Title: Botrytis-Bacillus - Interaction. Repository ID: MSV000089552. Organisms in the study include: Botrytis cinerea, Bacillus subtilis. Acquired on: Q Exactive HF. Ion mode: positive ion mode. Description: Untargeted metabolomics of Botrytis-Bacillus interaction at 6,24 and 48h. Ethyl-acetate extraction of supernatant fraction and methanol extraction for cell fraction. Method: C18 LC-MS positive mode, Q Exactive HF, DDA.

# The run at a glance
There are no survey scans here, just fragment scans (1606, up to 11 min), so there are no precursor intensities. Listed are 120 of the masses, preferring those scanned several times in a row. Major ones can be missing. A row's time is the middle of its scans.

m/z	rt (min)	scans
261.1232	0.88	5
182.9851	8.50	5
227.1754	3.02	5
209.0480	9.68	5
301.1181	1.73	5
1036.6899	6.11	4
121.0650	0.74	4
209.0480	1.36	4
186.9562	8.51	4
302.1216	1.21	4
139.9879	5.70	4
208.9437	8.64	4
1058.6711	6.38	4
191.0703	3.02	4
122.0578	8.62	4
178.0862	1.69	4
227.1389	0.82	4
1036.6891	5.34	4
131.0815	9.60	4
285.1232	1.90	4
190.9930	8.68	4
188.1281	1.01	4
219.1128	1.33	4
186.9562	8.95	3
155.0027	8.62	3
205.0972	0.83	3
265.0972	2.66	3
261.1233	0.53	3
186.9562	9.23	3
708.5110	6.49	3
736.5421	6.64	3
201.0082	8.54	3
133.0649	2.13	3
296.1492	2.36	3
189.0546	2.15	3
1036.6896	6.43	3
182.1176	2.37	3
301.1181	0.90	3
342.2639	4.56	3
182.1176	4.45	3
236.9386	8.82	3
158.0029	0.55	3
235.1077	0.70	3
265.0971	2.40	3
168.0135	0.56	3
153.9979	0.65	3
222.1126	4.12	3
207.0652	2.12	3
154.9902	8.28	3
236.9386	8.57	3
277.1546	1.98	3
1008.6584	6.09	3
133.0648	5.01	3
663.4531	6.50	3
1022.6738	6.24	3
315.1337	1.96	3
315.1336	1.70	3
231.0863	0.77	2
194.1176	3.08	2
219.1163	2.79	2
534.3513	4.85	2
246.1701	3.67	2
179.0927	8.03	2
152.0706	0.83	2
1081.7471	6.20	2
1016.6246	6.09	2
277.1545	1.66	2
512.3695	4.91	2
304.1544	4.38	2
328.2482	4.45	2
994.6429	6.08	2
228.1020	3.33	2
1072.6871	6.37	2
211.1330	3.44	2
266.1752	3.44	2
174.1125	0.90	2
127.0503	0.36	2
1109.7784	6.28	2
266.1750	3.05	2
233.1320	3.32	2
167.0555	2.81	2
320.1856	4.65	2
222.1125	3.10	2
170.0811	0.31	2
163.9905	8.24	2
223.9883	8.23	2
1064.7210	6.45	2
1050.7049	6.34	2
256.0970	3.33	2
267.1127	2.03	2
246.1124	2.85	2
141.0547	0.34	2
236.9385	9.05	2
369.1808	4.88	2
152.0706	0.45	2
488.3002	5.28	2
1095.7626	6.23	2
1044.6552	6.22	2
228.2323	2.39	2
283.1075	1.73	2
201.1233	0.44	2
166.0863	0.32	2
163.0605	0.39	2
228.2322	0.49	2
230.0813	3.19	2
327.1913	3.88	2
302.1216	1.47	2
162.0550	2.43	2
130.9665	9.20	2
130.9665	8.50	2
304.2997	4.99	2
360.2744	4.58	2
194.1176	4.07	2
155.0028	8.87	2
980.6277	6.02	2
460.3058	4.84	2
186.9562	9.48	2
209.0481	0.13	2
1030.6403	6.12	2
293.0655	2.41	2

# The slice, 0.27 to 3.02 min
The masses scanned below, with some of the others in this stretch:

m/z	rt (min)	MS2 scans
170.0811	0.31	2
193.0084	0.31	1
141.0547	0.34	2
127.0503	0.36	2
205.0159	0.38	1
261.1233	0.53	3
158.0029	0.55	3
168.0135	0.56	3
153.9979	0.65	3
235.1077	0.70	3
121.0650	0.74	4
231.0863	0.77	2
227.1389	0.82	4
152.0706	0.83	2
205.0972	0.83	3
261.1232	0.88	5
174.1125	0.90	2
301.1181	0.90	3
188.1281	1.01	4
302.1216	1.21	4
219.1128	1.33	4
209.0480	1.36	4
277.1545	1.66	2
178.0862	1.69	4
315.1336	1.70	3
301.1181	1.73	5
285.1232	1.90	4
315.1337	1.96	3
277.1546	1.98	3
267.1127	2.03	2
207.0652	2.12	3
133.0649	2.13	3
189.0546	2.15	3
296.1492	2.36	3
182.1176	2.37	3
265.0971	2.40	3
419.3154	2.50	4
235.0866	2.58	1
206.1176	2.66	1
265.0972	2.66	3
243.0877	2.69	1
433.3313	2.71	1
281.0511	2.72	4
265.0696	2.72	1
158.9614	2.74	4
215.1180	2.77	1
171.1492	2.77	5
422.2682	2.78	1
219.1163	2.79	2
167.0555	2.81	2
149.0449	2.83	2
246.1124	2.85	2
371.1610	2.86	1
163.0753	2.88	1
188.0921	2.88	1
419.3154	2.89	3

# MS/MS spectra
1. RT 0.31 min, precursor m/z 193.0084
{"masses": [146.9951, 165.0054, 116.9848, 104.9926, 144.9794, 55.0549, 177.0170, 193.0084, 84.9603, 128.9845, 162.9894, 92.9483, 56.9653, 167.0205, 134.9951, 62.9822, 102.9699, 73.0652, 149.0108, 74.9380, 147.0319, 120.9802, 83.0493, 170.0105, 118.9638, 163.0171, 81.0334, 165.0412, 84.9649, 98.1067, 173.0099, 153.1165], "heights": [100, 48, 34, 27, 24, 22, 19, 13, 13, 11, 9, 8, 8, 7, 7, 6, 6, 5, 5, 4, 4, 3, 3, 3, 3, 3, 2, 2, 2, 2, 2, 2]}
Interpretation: Unknown.

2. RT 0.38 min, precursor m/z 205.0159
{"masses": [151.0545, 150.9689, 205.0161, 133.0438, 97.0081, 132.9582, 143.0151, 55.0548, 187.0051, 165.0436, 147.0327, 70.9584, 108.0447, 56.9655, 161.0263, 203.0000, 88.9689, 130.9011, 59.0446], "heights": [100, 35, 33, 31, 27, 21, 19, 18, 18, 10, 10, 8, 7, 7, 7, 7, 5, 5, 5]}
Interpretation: Losses from the precursor: H2O to 187.0051. Fragments with one fitting formula: 55.0548 C4H7+.

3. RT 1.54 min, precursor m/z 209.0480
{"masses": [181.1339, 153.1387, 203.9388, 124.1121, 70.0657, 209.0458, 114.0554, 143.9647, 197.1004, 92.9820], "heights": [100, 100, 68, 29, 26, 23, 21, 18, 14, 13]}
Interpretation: Fragments with one fitting formula: 70.0657 C4H8N+. Possible markers: 70.0657 (proline immonium).

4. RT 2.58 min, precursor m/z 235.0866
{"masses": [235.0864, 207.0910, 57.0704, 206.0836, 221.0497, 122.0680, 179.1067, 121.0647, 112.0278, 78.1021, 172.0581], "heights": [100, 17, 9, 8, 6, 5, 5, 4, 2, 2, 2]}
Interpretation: Tentative composition C15H11N2O+.

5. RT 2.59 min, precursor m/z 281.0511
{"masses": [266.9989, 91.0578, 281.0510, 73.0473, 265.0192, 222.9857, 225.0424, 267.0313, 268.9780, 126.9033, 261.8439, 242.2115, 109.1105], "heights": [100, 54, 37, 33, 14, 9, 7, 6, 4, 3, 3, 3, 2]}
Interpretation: Reads as siloxane background ion.

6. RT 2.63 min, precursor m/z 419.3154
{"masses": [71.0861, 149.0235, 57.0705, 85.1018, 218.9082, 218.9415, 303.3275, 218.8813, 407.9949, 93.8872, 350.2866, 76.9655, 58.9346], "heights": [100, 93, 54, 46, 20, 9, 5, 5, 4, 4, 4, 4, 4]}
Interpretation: Likely formula C26H42O4 ([M+H]+, ion C26H43O4+).
Peaks:
- 57.0705 C4H9+
- 71.0861 C5H11+
- 85.1018 C6H13+
- 149.0235 C8H5O3+

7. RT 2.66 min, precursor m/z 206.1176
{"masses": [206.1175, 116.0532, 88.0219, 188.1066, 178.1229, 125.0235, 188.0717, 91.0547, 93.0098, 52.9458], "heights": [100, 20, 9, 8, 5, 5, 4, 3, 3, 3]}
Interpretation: Composition C12H16NO2+; not identified further. A better scan would help confirm this.

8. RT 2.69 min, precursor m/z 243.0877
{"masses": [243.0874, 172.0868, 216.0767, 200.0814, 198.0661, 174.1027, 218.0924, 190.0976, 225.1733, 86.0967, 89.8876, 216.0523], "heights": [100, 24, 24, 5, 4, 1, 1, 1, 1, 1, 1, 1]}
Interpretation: Level 2: lumichrome | C12H10N4O2 | [M+H]+ | Cc1cc2nc3nc(O)nc(O)c3nc2cc1C.
Peaks:
- 172.0868 C10H10N3+ loss of C2HNO2
- 198.0661 C11H8N3O+ loss of CH3NO
- 200.0814 C11H10N3O+ loss of HNCO
- 216.0767 C11H10N3O2+ loss of HCN
- 243.0874 precursor

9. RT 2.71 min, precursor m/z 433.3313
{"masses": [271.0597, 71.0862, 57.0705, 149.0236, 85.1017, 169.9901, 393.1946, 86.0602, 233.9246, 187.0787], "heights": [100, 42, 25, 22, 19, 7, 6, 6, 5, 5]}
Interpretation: Composition C27H45O4+; not identified further.
Peaks:
- 57.0705 C4H9+
- 71.0862 C5H11+
- 85.1017 C6H13+
- 149.0236 C8H5O3+

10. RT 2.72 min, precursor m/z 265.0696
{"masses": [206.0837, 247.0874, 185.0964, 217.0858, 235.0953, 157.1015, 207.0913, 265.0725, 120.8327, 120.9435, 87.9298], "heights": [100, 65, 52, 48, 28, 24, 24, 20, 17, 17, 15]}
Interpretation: Elutes with scan 8, and together they fit one molecule, C12H10N4O2, as [M+H]+ there and [M+Na]+ here. The ion is then C12H10N4NaO2+.

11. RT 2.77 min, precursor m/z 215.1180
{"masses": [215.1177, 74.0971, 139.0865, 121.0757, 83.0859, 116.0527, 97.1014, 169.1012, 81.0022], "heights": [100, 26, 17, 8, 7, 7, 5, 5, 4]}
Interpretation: Likely formula C13H14N2O ([M+H]+, ion C13H15N2O+).

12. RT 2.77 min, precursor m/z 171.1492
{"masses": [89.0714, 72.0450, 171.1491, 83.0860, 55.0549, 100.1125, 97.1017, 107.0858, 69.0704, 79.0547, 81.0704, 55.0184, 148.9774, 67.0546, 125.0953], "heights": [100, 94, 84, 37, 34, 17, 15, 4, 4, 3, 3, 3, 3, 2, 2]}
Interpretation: Likely formula C9H18N2O ([M+H]+, ion C9H19N2O+).
Possible structures for C9H18N2O [M+H]+ (probability):
- 3-Cyclohexyl-1,1-dimethylurea, CN(C)C(=O)NC1CCCCC1 0.27
- not listed 0.73
Peaks:
- 55.0549 C4H7+ loss of C5H12N2O
- 72.0450 C3H6NO+ loss of C6H13N
- 83.0860 C6H11+ loss of C3H8N2O
- 89.0714 C3H9N2O+ loss of C6H10
- 97.1017 C7H13+ loss of C2H6N2O
- 100.1125 C6H14N+ loss of C3H5NO
- 107.0858 C8H11+
- 171.1491 precursor

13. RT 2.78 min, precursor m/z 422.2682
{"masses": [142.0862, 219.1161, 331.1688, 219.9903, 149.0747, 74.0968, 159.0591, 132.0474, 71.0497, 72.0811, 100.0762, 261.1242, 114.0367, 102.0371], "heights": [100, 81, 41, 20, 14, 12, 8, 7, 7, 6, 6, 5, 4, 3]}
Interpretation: Fragments with one fitting formula: 142.0862 C7H12NO2+, 100.0762 C5H10NO+, 74.0968 C4H12N+, 72.0811 C4H10N+, 71.0497 C4H7O+. Tentative formulas, best first: C19H40N3O5S+ 0.22.

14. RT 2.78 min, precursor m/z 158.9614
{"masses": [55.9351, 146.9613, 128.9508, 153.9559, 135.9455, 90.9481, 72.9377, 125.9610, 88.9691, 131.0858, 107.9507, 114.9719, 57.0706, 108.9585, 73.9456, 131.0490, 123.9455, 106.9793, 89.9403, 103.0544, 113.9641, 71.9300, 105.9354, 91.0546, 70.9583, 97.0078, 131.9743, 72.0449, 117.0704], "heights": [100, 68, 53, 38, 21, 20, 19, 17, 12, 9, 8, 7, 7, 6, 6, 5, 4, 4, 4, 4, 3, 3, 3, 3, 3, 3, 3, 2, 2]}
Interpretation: Reads as salt cluster ion.

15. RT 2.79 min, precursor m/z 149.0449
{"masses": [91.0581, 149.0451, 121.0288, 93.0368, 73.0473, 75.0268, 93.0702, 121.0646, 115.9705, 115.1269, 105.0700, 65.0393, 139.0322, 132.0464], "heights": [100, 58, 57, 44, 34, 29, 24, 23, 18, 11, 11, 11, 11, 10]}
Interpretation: No confident match or formula.

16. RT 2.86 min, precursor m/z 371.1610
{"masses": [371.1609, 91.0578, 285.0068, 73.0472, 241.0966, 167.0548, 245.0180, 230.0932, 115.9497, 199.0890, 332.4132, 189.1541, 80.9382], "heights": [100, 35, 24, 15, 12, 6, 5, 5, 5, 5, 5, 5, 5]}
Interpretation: Reads as siloxane background ion. A better scan would help confirm this.

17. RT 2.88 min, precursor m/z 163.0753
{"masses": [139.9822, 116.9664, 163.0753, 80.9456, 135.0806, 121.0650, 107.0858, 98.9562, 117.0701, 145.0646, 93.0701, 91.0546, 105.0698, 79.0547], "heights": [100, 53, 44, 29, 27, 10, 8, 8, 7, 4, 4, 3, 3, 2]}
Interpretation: Composition C10H11O2+; not identified further. A better scan would help confirm this. Some main peaks are unassigned, so the spectrum may be mixed.

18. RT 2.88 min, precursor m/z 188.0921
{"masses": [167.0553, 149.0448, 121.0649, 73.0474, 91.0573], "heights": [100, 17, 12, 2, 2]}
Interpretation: Reads as siloxane background ion.

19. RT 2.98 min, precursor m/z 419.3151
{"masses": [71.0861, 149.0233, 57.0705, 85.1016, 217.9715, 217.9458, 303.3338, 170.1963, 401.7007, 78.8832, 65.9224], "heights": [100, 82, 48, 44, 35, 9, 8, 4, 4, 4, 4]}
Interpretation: Likely formula C26H42O4 ([M+H]+, ion C26H43O4+).
Peaks:
- 57.0705 C4H9+
- 71.0861 C5H11+
- 85.1016 C6H13+
- 149.0233 C8H5O3+

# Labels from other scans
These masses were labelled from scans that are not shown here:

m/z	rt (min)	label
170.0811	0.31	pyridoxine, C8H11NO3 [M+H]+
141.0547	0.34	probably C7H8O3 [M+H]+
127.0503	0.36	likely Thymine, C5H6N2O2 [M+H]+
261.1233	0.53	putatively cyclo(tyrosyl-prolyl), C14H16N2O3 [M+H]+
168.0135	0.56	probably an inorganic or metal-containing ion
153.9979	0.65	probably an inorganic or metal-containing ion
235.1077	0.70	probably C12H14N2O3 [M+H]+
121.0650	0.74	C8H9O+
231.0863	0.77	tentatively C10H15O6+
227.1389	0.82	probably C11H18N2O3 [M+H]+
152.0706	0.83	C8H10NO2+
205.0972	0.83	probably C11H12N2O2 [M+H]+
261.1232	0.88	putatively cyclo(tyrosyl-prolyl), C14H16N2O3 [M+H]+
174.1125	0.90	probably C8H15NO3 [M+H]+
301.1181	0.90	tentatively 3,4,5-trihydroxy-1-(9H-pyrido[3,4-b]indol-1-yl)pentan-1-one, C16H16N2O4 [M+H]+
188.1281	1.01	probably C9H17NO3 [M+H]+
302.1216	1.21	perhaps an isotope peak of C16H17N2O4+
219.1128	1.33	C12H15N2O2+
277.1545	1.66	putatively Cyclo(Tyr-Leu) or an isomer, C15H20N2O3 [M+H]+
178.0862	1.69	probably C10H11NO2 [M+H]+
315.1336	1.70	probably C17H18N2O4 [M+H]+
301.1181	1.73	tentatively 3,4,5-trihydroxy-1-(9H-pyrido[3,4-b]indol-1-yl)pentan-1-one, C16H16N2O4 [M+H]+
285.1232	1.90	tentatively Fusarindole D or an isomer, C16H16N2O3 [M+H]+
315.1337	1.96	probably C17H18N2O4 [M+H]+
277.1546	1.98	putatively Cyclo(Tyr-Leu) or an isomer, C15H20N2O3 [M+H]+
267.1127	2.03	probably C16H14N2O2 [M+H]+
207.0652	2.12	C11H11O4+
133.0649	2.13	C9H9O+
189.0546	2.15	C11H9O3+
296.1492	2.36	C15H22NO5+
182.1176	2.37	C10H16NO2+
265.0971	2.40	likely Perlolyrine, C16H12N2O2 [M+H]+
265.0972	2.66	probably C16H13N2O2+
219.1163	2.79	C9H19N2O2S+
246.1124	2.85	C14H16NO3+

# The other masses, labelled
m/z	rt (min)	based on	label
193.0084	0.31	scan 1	no label
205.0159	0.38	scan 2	no label
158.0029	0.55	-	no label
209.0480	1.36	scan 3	no label
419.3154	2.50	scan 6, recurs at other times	probably C26H42O4 [M+H]+ (perhaps background, or a peak's tail)
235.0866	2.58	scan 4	tentatively C15H11N2O+
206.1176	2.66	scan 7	probably C12H16NO2+
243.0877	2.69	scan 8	putatively lumichrome, C12H10N4O2 [M+H]+
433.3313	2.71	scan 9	C27H45O4+
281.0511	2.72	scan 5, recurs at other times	probably a siloxane background ion (perhaps background, or a peak's tail)
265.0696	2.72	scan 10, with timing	probably [M+Na]+ of the molecule that gives 243.0877 (putatively lumichrome)
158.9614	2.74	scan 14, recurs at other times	probably a salt cluster ion (perhaps background, or a peak's tail)
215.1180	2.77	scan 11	probably C13H14N2O [M+H]+
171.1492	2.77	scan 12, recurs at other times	probably C9H18N2O [M+H]+ (perhaps background, or a peak's tail)
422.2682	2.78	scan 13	no label
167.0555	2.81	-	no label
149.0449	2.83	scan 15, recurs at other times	no label (perhaps background, or a peak's tail)
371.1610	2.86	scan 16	probably a siloxane background ion
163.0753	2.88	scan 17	probably C10H11O2+ (the spectrum may be mixed)
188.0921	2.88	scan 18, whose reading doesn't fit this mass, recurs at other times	no label (perhaps background, or a peak's tail)
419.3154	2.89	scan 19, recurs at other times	probably C26H42O4 [M+H]+ (perhaps background, or a peak's tail)

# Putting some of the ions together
- At 2.69 min, 2 masses probably come from one molecule, putatively lumichrome (C12H10N4O2): 243.0877 [M+H]+ and 265.0696 [M+Na]+.